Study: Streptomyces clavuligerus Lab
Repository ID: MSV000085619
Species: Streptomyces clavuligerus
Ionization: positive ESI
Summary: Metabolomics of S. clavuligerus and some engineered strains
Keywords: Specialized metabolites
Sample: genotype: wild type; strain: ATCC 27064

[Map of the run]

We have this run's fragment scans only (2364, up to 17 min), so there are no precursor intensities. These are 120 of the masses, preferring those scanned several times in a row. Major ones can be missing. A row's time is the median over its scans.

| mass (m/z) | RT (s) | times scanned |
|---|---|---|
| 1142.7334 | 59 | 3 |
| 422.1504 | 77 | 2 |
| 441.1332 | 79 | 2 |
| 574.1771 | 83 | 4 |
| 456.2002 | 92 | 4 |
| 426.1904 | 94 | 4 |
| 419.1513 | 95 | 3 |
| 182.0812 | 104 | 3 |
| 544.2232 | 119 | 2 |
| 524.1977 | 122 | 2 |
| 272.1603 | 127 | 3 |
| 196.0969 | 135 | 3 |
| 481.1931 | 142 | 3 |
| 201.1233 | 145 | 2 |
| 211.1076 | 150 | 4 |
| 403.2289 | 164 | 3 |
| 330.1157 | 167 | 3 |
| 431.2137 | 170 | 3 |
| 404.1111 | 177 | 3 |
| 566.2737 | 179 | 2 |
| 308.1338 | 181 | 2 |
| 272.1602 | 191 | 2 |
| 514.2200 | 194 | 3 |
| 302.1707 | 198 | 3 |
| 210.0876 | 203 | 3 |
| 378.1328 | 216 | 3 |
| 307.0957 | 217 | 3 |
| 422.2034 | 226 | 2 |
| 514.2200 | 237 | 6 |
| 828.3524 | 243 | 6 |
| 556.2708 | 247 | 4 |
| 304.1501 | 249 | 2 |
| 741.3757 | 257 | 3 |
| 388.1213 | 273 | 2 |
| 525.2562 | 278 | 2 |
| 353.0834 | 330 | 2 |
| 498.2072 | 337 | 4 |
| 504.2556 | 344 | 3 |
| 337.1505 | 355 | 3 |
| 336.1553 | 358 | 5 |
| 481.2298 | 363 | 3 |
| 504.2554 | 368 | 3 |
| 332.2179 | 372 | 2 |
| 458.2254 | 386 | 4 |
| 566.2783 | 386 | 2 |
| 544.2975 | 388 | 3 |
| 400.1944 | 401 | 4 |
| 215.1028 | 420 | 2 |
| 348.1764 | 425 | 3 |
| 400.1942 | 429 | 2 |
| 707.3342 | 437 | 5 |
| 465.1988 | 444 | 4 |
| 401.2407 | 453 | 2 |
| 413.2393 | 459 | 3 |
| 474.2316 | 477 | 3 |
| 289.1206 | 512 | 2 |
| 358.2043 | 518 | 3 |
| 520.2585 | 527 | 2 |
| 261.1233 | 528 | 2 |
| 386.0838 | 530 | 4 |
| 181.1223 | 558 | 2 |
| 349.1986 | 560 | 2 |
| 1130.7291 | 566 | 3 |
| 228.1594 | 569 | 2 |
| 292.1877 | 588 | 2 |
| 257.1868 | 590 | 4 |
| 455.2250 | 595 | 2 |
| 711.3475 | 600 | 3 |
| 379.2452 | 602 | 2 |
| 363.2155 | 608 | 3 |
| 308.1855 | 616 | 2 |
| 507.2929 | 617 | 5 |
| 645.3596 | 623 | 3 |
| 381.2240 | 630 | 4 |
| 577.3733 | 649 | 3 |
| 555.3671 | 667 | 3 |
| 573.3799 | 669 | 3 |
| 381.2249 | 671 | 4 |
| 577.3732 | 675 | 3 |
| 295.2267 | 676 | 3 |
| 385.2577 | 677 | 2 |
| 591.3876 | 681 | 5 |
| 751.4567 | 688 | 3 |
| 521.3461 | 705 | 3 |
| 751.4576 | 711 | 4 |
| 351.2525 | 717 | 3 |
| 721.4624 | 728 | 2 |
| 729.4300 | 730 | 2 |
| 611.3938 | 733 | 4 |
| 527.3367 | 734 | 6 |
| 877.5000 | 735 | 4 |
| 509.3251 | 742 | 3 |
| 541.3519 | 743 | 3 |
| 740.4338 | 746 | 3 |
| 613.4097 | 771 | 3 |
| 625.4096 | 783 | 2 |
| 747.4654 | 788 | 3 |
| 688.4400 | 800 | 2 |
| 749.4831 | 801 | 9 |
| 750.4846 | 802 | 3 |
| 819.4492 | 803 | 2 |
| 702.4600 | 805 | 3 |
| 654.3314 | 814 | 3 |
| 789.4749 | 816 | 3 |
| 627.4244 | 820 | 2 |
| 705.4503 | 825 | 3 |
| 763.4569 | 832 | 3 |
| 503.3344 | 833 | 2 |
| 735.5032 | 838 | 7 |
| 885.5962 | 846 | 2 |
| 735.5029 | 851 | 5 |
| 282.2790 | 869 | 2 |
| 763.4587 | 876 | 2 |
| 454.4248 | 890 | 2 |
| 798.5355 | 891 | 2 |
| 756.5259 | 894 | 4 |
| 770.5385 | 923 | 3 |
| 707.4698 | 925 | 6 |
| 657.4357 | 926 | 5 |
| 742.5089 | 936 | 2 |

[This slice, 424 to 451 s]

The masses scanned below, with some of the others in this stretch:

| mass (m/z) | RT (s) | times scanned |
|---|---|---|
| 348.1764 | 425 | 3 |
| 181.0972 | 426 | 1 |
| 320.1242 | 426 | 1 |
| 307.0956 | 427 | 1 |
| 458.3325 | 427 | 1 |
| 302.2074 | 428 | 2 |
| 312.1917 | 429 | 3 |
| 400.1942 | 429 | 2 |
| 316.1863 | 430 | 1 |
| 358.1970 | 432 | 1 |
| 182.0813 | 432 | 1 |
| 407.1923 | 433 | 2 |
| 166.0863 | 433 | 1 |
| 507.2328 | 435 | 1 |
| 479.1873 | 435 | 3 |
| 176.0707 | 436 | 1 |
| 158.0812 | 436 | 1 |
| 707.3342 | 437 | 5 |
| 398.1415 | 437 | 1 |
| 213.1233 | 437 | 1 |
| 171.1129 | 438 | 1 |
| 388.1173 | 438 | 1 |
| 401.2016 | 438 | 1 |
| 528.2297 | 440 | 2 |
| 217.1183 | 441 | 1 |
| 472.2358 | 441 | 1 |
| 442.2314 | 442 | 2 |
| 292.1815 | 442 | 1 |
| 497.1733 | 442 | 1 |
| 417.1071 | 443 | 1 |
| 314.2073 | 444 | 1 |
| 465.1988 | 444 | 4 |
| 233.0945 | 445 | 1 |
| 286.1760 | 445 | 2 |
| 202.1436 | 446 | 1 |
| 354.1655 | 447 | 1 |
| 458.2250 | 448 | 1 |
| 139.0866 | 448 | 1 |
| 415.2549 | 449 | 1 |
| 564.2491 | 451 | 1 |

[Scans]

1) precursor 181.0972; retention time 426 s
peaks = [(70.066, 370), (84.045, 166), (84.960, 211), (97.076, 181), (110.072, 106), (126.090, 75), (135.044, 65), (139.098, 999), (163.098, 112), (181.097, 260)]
Ion formula probably C9H13N2O2+. May be an in-source fragment.

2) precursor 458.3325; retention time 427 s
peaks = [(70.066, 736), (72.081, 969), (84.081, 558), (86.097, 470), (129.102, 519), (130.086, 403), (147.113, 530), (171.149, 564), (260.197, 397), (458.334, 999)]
C22H44N5O5+; most likely C22H43N5O5 as [M+H]+. No structure assigned. Estimated probability 0.90.
Annotated peaks:
  70.066 C4H8N+
  72.081 C4H10N+
  84.081 C5H10N+
  86.097 C5H12N+
  129.102 C6H13N2O+
  130.086 C6H12NO2+
  147.113 C6H15N2O2+
  171.149 C9H19N2O+
  260.197 C12H26N3O3+ loss of C10H18N2O2
  458.334 C22H44N5O5+ precursor
Ranked candidates for C22H43N5O5 [M+H]+:
  CC(C)CC(NC(=O)C(NC(=O)C(N)C(C)C)C(C)C)C(=O)NC(CCCCN)C(=O)O (in silico), p=0.08
  CCC(C)C(NC(=O)C(NC(=O)C(N)C(C)C)C(C)C)C(=O)NC(CCCCN)C(=O)O (in silico), p=0.03
  not listed, p=0.89

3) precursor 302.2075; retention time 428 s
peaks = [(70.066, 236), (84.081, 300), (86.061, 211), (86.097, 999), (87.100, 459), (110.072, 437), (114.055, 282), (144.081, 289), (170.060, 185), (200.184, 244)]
C14H28N3O4+; most likely C14H27N3O4 as [M+H]+. No structure assigned. Estimated probability 0.98.
Annotated peaks:
  70.066 C4H8N+
  84.081 C5H10N+
  86.061 C4H8NO+
  86.097 C5H12N+
  110.072 C5H8N3+ loss of C9H20O4
  114.055 C5H8NO2+ loss of C9H20N2O2
  144.081 C10H10N+

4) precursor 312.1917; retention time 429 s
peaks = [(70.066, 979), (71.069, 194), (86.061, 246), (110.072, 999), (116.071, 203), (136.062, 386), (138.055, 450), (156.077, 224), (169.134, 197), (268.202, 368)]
C15H26N3O4+; most likely C15H25N3O4 as [M+H]+. No structure assigned. Estimated probability 0.85.
Annotated peaks:
  70.066 C4H8N+
  86.061 C4H8NO+
  110.072 C5H8N3+
  116.071 C5H10NO2+ loss of C10H16N2O2
  138.055 C7H8NO2+ loss of C8H18N2O2
  156.077 C6H10N3O2+ loss of C9H16O2
  169.134 C9H17N2O+ loss of C6H9NO3
  268.202 C14H26N3O2+ loss of CO2

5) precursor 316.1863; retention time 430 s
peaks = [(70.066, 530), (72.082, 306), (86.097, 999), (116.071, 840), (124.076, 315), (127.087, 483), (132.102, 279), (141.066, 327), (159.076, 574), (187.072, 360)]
C14H26N3O5+; most likely C14H25N3O5 as [M+H]+. No structure assigned. Estimated probability 0.77.
Annotated peaks:
  70.066 C4H8N+
  72.082 C4H10N+
  86.097 C5H12N+
  116.071 C5H10NO2+
  124.076 C7H10NO+ loss of C7H16N2O4
  127.087 C6H11N2O+ loss of C8H15NO4
  132.102 C6H14NO2+ loss of C8H12N2O3
  141.066 C6H9N2O2+ loss of C8H17NO3
  159.076 C6H11N2O3+ loss of C8H15NO2
  187.072 C7H11N2O4+ loss of C7H15NO

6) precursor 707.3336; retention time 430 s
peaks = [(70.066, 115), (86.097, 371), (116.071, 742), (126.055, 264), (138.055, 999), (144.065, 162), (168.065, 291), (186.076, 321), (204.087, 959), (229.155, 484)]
C30H51N4O15+; most likely C30H50N4O15 as [M+H]+. No structure assigned. Estimated probability 0.80.
Annotated peaks:
  70.066 C4H8N+
  86.097 C5H12N+
  116.071 C5H10NO2+
  126.055 C6H8NO2+
  138.055 C7H8NO2+
  144.065 C6H10NO3+
  168.065 C8H10NO3+
  186.076 C8H12NO4+
  204.087 C8H14NO5+
  229.155 C11H21N2O3+

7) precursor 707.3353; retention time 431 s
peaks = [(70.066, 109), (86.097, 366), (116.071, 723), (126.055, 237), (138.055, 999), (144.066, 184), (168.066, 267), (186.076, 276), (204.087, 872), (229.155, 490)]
C30H51N4O15+; most likely C30H50N4O15 as [M+H]+. No structure assigned. Estimated probability 0.80.
Annotated peaks:
  70.066 C4H8N+
  86.097 C5H12N+
  116.071 C5H10NO2+
  126.055 C6H8NO2+
  138.055 C7H8NO2+
  144.066 C6H10NO3+
  168.066 C8H10NO3+
  186.076 C8H12NO4+
  204.087 C8H14NO5+
  229.155 C11H21N2O3+

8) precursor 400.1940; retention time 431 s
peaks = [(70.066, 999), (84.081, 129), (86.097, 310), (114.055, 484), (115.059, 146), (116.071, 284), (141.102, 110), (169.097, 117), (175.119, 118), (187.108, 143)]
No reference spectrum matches. No confident formula. Low-mass fragments fit 169.097 C8H13N2O2+, 141.102 C7H13N2O+, 116.071 C5H10NO2+, 114.055 C5H8NO2+.

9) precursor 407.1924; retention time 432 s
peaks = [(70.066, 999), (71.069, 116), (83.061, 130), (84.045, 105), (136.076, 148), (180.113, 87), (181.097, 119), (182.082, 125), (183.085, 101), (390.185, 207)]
[M+H]+ of C19H26N4O6; a weak lead is Gln-Pro-Tyr, NC(=O)CCC(N)C(=O)N1CCCC1C(=O)NC(Cc1ccc(O)cc1)C(=O)O or something close to it. Estimated probability 0.51.
Annotated peaks:
  70.066 C4H8N+
  83.061 C4H7N2+
  84.045 C4H6NO+
  136.076 C8H10NO+
  180.113 C9H14N3O+
  181.097 C9H13N2O2+
  182.082 C9H12NO3+
Ranked candidates for C19H26N4O6 [M+H]+:
  Gln-Pro-Tyr, NC(=O)CCC(N)C(=O)N1CCCC1C(=O)NC(Cc1ccc(O)cc1)C(=O)O, p=0.20
  not listed, p=0.80

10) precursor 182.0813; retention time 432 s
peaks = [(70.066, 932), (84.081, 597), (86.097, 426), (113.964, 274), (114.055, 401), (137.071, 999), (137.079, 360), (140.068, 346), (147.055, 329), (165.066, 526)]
C9H12NO3+; most likely C9H11NO3 as [M+H]+. No structure assigned. Some main peaks are unassigned, so the spectrum may be mixed.

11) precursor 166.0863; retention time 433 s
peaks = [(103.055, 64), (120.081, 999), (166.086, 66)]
[M+H]+ of Phenylalanine (C9H11NO2); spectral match. NC(Cc1ccccc1)C(=O)O.
Annotated peaks:
  103.055 C8H7+ loss of CH5NO2
  120.081 C8H10N+ loss of CH2O2
  166.086 C9H12NO2+ precursor

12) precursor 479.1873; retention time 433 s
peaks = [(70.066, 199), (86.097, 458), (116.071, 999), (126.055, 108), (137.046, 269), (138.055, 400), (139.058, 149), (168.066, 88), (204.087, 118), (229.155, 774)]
Ion formula probably C19H31N2O12+. Estimated probability 0.81.
Annotated peaks:
  70.066 C4H8N+
  86.097 C5H12N+
  116.071 C5H10NO2+
  126.055 C6H8NO2+
  138.055 C7H8NO2+
  168.066 C8H10NO3+
  204.087 C8H14NO5+
  229.155 C11H21N2O3+

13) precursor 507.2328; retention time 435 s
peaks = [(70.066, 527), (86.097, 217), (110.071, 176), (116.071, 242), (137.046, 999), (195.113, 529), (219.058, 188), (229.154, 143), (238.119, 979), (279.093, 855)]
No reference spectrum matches. No confident formula. Low-mass fragments fit 137.046 C5H5N4O+, 116.071 C5H10NO2+, 110.071 C5H8N3+, 86.097 C5H12N+. Commonly read as 110.071 (histidine immonium), 86.097 (leucine or isoleucine immonium), though other structures fit.

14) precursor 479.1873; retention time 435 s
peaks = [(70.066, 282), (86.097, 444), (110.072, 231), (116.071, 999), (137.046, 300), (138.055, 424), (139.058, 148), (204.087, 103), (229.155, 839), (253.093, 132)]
Ion formula probably C19H31N2O12+. Estimated probability 0.81.
Annotated peaks:
  70.066 C4H8N+
  86.097 C5H12N+
  116.071 C5H10NO2+
  138.055 C7H8NO2+
  204.087 C8H14NO5+
  229.155 C11H21N2O3+
  253.093 C9H17O8+

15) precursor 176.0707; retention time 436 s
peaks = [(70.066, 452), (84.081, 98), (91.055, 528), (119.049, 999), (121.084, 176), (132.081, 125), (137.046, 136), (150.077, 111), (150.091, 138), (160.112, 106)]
Ion formula C10H10NO2+; adduct and structure open. Estimated probability 1.00.
Annotated peaks:
  91.055 C7H7+ loss of C3H3NO2
  119.049 C8H7O+ loss of C2H3NO
  132.081 C9H10N+ loss of CO2

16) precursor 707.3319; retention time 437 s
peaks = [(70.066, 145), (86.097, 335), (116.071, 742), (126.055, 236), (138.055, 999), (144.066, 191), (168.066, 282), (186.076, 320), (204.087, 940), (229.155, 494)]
C30H51N4O15+; most likely C30H50N4O15 as [M+H]+. No structure assigned. Estimated probability 0.80.
Annotated peaks:
  70.066 C4H8N+
  86.097 C5H12N+
  116.071 C5H10NO2+
  126.055 C6H8NO2+
  138.055 C7H8NO2+
  144.066 C6H10NO3+
  168.066 C8H10NO3+
  186.076 C8H12NO4+
  204.087 C8H14NO5+
  229.155 C11H21N2O3+

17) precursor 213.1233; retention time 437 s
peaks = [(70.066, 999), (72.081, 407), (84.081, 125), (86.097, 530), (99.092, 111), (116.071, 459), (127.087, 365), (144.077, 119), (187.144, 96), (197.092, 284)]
Ion formula C10H17N2O3+; adduct and structure open. Estimated probability 0.98.
Annotated peaks:
  70.066 C4H8N+ loss of C6H9NO3
  72.081 C4H10N+ loss of C6H7NO3
  84.081 C5H10N+ loss of C5H7NO3
  86.097 C5H12N+ loss of C5H5NO3
  99.092 C5H11N2+ loss of C5H6O3
  116.071 C5H10NO2+ loss of C5H7NO
  127.087 C6H11N2O+ loss of C4H6O2
  197.092 C9H13N2O3+ loss of CH4
Ranked candidates for C10H16N2O3 [M+H]+:
  Pro-Pro, O=C(O)C1CCCN1C(=O)C1CCCN1, p=0.10
  not listed, p=0.90

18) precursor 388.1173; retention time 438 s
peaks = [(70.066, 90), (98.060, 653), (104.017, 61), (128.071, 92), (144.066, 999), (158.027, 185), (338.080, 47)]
C15H22N3O7S+; most likely C15H21N3O7S as [M+H]+. No structure assigned. Estimated probability 0.99.
Annotated peaks:
  70.066 C4H8N+
  98.060 C5H8NO+
  104.017 C3H6NOS+
  128.071 C6H10NO2+
  144.066 C6H10NO3+
  158.027 C6H8NO2S+
  338.080 C14H16N3O5S+

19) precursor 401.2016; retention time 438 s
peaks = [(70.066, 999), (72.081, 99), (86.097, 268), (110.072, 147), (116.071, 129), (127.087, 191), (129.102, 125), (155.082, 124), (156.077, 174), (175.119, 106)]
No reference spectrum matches. No confident formula. Low-mass fragments fit 156.077 C6H10N3O2+, 155.082 C7H11N2O2+, 129.102 C6H13N2O+, 127.087 C6H11N2O+, 116.071 C5H10NO2+, 110.072 C5H8N3+, 86.097 C5H12N+. Commonly read as 86.097 (leucine or isoleucine immonium), though other structures fit.

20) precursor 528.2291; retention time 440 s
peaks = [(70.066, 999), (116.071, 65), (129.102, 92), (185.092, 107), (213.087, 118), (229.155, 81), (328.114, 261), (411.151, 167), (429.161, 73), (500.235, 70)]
C22H34N5O10+; most likely C22H33N5O10 as [M+H]+. No structure assigned. Estimated probability 0.88.
Annotated peaks:
  70.066 C4H8N+
  116.071 C5H10NO2+
  129.102 C6H13N2O+
  185.092 C8H13N2O3+
  213.087 C9H13N2O4+
  229.155 C11H21N2O3+
  328.114 C13H18N3O7+
  411.151 C17H23N4O8+ loss of C5H11NO2
  429.161 C17H25N4O9+ loss of C5H9NO
  500.235 C21H34N5O9+ loss of CO

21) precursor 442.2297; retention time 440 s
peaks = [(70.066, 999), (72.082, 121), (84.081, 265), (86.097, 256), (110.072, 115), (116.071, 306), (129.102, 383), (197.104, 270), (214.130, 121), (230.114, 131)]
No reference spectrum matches. No confident formula. Low-mass fragments fit 129.102 C6H13N2O+, 116.071 C5H10NO2+, 110.072 C5H8N3+.

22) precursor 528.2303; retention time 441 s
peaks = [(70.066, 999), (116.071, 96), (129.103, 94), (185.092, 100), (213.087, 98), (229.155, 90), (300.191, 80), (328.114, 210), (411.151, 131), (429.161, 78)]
C22H34N5O10+; most likely C22H33N5O10 as [M+H]+. No structure assigned. Estimated probability 0.88.
Annotated peaks:
  70.066 C4H8N+
  116.071 C5H10NO2+
  129.103 C6H13N2O+
  185.092 C8H13N2O3+
  213.087 C9H13N2O4+
  229.155 C11H21N2O3+
  300.191 C14H26N3O4+
  328.114 C13H18N3O7+
  411.151 C17H23N4O8+ loss of C5H11NO2
  429.161 C17H25N4O9+ loss of C5H9NO

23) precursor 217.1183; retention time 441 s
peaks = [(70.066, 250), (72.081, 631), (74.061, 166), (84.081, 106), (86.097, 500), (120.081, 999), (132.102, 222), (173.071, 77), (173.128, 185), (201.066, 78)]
C9H17N2O4+; most likely C9H16N2O4 as [M+H]+. No structure assigned. Estimated probability 0.91.
Annotated peaks:
  70.066 C4H8N+ loss of C5H9NO4
  72.081 C4H10N+ loss of C5H7NO4
  74.061 C3H8NO+ loss of C6H9NO3
  84.081 C5H10N+ loss of C4H7NO4
  86.097 C5H12N+ loss of C4H5NO4
  120.081 C8H10N+
  132.102 C6H14NO2+ loss of C3H3NO2
  173.128 C8H17N2O2+ loss of CO2

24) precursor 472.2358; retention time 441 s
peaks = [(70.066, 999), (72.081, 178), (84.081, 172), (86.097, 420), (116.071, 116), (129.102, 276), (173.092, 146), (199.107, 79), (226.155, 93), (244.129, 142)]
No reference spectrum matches. No confident formula. Low-mass fragments fit 173.092 C7H13N2O3+, 129.102 C6H13N2O+, 116.071 C5H10NO2+, 86.097 C5H12N+, 84.081 C5H10N+. Commonly read as 86.097 (leucine or isoleucine immonium), 84.081 (lysine or pipecolate immonium), though other structures fit.

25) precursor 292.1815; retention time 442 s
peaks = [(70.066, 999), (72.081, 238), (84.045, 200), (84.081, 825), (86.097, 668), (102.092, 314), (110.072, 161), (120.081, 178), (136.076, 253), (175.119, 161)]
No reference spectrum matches. No confident formula. Low-mass fragments fit 120.081 C8H10N+, 110.072 C5H8N3+, 86.097 C5H12N+, 84.081 C5H10N+, 84.045 C4H6NO+. Commonly read as 120.081 (phenylalanine immonium), 110.072 (histidine immonium), 86.097 (leucine or isoleucine immonium), though other structures fit.

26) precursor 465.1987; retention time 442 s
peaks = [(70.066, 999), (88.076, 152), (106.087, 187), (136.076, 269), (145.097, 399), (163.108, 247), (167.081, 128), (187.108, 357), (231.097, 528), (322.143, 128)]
Ion formula probably C21H29N4O8+. This spectrum alone may not be enough to confirm it. Estimated probability 0.55.
Annotated peaks:
  70.066 C4H8N+
  88.076 C4H10NO+
  106.087 C4H12NO2+
  136.076 C8H10NO+
  145.097 C6H13N2O2+
  163.108 C6H15N2O3+
  167.081 C8H11N2O2+
  187.108 C8H15N2O3+
  231.097 C9H15N2O5+
  322.143 C18H18N4O2+•

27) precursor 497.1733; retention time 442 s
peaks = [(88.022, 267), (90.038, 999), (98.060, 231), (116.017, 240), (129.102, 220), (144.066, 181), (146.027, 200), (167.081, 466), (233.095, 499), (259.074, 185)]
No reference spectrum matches. Ranked ion formulas (unconfirmed): C18H33N4O8S2+, score 0.12. Low-mass fragments fit 167.081 C8H11N2O2+, 144.066 C6H10NO3+, 129.102 C6H13N2O+, 98.060 C5H8NO+.

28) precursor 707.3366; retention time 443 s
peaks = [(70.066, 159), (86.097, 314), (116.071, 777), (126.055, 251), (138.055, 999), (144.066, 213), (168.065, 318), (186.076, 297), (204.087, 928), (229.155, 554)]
C30H51N4O15+; most likely C30H50N4O15 as [M+H]+. No structure assigned. Estimated probability 0.80.
Annotated peaks:
  70.066 C4H8N+
  86.097 C5H12N+
  116.071 C5H10NO2+
  126.055 C6H8NO2+
  138.055 C7H8NO2+
  144.066 C6H10NO3+
  168.065 C8H10NO3+
  186.076 C8H12NO4+
  204.087 C8H14NO5+
  229.155 C11H21N2O3+

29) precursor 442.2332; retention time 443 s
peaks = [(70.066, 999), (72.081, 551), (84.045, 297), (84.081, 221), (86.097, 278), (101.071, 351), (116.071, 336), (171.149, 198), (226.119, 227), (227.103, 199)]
Ion formula probably C24H32N3O5+. Estimated probability 0.58.
Annotated peaks:
  70.066 C4H8N+
  72.081 C4H10N+
  84.045 C4H6NO+
  84.081 C5H10N+
  86.097 C5H12N+
  101.071 C4H9N2O+
  116.071 C5H10NO2+
  171.149 C9H19N2O+
  226.119 C10H16N3O3+
  227.103 C10H15N2O4+

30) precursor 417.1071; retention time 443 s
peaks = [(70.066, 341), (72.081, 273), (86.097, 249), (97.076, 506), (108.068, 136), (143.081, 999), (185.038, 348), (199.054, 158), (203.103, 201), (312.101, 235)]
[M+H]+ of C15H20N4O8S; a weak lead is O-Carbamoyl-deacetylcephalosporin C, NC(=O)OCC1=C(C(=O)O)N2C(=O)C(NC(=O)CCCC(N)C(=O)O)C2SC1 or something close to it. Estimated probability 0.52.
Annotated peaks:
  70.066 C4H8N+
  72.081 C4H10N+
  86.097 C5H12N+
  97.076 C5H9N2+
  108.068 C6H8N2+•
  143.081 C6H11N2O2+
  199.054 C8H11N2O2S+
  203.103 C8H15N2O4+
  312.101 C13H18N3O4S+ loss of C2H3NO4
Ranked candidates for C15H20N4O8S [M+H]+:
  O-Carbamoyl-deacetylcephalosporin C, NC(=O)OCC1=C(C(=O)O)N2C(=O)C(NC(=O)CCCC(N)C(=O)O)C2SC1, p=0.42
  not listed, p=0.58

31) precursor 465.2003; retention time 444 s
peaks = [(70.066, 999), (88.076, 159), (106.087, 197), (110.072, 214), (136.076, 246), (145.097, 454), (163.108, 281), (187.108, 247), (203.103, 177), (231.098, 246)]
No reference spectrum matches. No confident formula. Low-mass fragments fit 163.108 C6H15N2O3+, 145.097 C6H13N2O2+, 136.076 C8H10NO+, 110.072 C5H8N3+, 106.087 C4H12NO2+, 88.076 C4H10NO+. Commonly read as 136.076 (tyrosine immonium), 110.072 (histidine immonium), though other structures fit.

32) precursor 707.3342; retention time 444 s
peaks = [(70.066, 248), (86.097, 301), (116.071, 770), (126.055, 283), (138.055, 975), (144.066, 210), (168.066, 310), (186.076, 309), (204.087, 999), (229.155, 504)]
C30H51N4O15+; most likely C30H50N4O15 as [M+H]+. No structure assigned. Estimated probability 0.80.
Annotated peaks:
  70.066 C4H8N+
  86.097 C5H12N+
  116.071 C5H10NO2+
  126.055 C6H8NO2+
  138.055 C7H8NO2+
  144.066 C6H10NO3+
  168.066 C8H10NO3+
  186.076 C8H12NO4+
  204.087 C8H14NO5+
  229.155 C11H21N2O3+

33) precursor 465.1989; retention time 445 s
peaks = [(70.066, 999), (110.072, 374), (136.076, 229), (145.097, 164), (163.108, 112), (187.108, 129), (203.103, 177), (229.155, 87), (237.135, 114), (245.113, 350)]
Ion formula probably C21H29N4O8+. This spectrum alone may not be enough to confirm it. Estimated probability 0.51.
Annotated peaks:
  70.066 C4H8N+
  110.072 C5H8N3+
  136.076 C8H10NO+
  145.097 C6H13N2O2+
  163.108 C6H15N2O3+
  187.108 C8H15N2O3+
  203.103 C8H15N2O4+
  229.155 C11H21N2O3+
  237.135 C11H17N4O2+
  245.113 C10H17N2O5+

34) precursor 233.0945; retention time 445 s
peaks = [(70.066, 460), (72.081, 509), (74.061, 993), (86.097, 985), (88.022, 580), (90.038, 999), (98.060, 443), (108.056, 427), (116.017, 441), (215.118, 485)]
C9H17N2O3S+; most likely C9H16N2O3S as [M+H]+. No structure assigned. Estimated probability 0.82.
Annotated peaks:
  70.066 C4H8N+ loss of C5H9NO3S
  72.081 C4H10N+ loss of C5H7NO3S
  74.061 C3H8NO+ loss of C6H9NO2S
  86.097 C5H12N+ loss of C4H5NO3S
  88.022 C3H6NS+ loss of C6H11NO3
  90.038 C3H8NS+ loss of C6H9NO3
  98.060 C5H8NO+ loss of C4H9NO2S
  116.017 C4H6NOS+ loss of C5H11NO2

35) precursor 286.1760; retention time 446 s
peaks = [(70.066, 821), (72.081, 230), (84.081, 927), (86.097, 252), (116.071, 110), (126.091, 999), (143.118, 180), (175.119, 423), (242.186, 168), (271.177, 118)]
C13H24N3O4+; most likely C13H23N3O4 as [M+H]+. No structure assigned. Estimated probability 0.81. Likely class: Carboxylic acids and derivatives.
Annotated peaks:
  70.066 C4H8N+
  72.081 C4H10N+
  84.081 C5H10N+
  86.097 C5H12N+
  116.071 C5H10NO2+ loss of C8H14N2O2
  126.091 C7H12NO+ loss of C6H12N2O3
  143.118 C7H15N2O+ loss of C6H9NO3
  242.186 C12H24N3O2+ loss of CO2
Ranked candidates for C13H23N3O4 [M+H]+:
  Pro-Gly-Ile, CCC(C)C(NC(=O)CNC(=O)C1CCCN1)C(=O)O, p=0.14
  not listed, p=0.86

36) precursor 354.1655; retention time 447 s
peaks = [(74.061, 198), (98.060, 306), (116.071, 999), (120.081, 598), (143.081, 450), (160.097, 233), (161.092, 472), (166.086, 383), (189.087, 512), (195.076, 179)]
Likely Ser-Thr-Phe, CC(O)C(NC(=O)C(N)CO)C(=O)NC(Cc1ccccc1)C(=O)O or a close isomer (C16H23N3O6, [M+H]+). Estimated probability 0.71.
Annotated peaks:
  74.061 C3H8NO+
  98.060 C5H8NO+
  116.071 C5H10NO2+
  120.081 C8H10N+
  143.081 C6H11N2O2+
  160.097 C7H14NO3+ loss of C9H10N2O3
  161.092 C6H13N2O3+ loss of C10H11NO3
  166.086 C9H12NO2+ loss of C7H12N2O4
  189.087 C7H13N2O4+ loss of C9H11NO2
  195.076 C9H11N2O3+ loss of C7H13NO3

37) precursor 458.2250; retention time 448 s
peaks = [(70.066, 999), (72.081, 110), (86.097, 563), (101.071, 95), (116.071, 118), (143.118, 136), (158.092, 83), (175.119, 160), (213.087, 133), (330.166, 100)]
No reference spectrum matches. No confident formula. Low-mass fragments fit 158.092 C6H12N3O2+, 143.118 C7H15N2O+, 116.071 C5H10NO2+, 101.071 C4H9N2O+, 86.097 C5H12N+. Commonly read as 86.097 (leucine or isoleucine immonium), though other structures fit.

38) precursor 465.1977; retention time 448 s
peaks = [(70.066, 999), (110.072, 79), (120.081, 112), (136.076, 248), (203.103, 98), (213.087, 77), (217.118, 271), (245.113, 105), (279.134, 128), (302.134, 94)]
Ion formula probably C21H29N4O8+. This spectrum alone may not be enough to confirm it. Estimated probability 0.64.
Annotated peaks:
  70.066 C4H8N+
  110.072 C5H8N3+
  120.081 C8H10N+
  136.076 C8H10NO+
  203.103 C8H15N2O4+
  213.087 C9H13N2O4+
  217.118 C9H17N2O4+
  245.113 C10H17N2O5+
  279.134 C14H19N2O4+ loss of C7H10N2O4
  302.134 C12H20N3O6+ loss of C9H9NO2

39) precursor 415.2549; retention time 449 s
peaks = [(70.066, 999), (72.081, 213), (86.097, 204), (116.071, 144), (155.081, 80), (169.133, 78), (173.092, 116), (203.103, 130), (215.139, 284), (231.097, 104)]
C19H35N4O6+; most likely C19H34N4O6 as [M+H]+. No structure assigned. Estimated probability 0.76.
Annotated peaks:
  70.066 C4H8N+
  72.081 C4H10N+
  86.097 C5H12N+
  116.071 C5H10NO2+
  155.081 C7H11N2O2+
  169.133 C9H17N2O+
  173.092 C7H13N2O3+
  203.103 C8H15N2O4+
  215.139 C10H19N2O3+
  231.097 C9H15N2O5+ loss of C10H20N2O

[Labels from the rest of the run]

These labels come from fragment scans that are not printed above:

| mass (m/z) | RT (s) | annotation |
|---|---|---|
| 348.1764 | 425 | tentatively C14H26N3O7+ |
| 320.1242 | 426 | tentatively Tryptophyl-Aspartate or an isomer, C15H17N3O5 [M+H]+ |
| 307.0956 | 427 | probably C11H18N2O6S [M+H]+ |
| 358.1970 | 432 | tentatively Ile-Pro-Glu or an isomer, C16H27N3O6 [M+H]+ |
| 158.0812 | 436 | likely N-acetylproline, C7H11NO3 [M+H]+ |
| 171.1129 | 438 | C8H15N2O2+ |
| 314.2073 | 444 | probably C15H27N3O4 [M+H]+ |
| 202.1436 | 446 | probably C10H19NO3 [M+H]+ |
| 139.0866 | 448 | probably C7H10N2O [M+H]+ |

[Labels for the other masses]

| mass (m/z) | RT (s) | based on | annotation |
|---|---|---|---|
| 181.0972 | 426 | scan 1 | tentatively C9H13N2O2+ |
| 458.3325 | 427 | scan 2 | probably C22H43N5O5 [M+H]+ |
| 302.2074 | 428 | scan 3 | probably C14H27N3O4 [M+H]+ |
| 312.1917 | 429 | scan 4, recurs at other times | probably C15H25N3O4 [M+H]+ (perhaps background, or a peak's tail) |
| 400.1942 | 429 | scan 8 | no label |
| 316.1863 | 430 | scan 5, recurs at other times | probably C14H25N3O5 [M+H]+ (perhaps background, or a peak's tail) |
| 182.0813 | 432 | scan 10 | probably C9H11NO3 [M+H]+ (the spectrum may be mixed) |
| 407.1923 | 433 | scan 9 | tentatively Gln-Pro-Tyr or an isomer, C19H26N4O6 [M+H]+ |
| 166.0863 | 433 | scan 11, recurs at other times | putatively Phenylalanine, C9H11NO2 [M+H]+ (perhaps background, or a peak's tail) |
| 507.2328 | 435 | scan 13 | no label |
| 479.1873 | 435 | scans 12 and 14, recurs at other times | tentatively C19H31N2O12+ (perhaps background, or a peak's tail) |
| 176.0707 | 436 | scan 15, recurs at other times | C10H10NO2+ (perhaps background, or a peak's tail) |
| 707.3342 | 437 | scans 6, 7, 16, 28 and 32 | probably C30H50N4O15 [M+H]+ |
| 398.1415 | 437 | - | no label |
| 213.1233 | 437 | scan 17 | C10H17N2O3+ |
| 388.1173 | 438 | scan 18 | probably C15H21N3O7S [M+H]+ |
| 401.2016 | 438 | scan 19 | no label |
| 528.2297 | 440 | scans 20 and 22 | probably C22H33N5O10 [M+H]+ |
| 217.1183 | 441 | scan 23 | probably C9H16N2O4 [M+H]+ |
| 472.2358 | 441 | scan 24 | no label |
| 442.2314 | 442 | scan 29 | tentatively C24H32N3O5+ |
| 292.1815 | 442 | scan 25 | no label |
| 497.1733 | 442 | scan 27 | no label |
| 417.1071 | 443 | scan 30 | tentatively O-Carbamoyl-deacetylcephalosporin C or an isomer, C15H20N4O8S [M+H]+ |
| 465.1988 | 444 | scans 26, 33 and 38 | tentatively C21H29N4O8+ |
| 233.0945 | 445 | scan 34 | probably C9H16N2O3S [M+H]+ |
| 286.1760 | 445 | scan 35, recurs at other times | probably C13H23N3O4 [M+H]+ (perhaps background, or a peak's tail) |
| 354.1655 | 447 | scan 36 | likely Ser-Thr-Phe or an isomer, C16H23N3O6 [M+H]+ |
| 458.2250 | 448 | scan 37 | no label |
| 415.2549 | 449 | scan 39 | probably C19H34N4O6 [M+H]+ |
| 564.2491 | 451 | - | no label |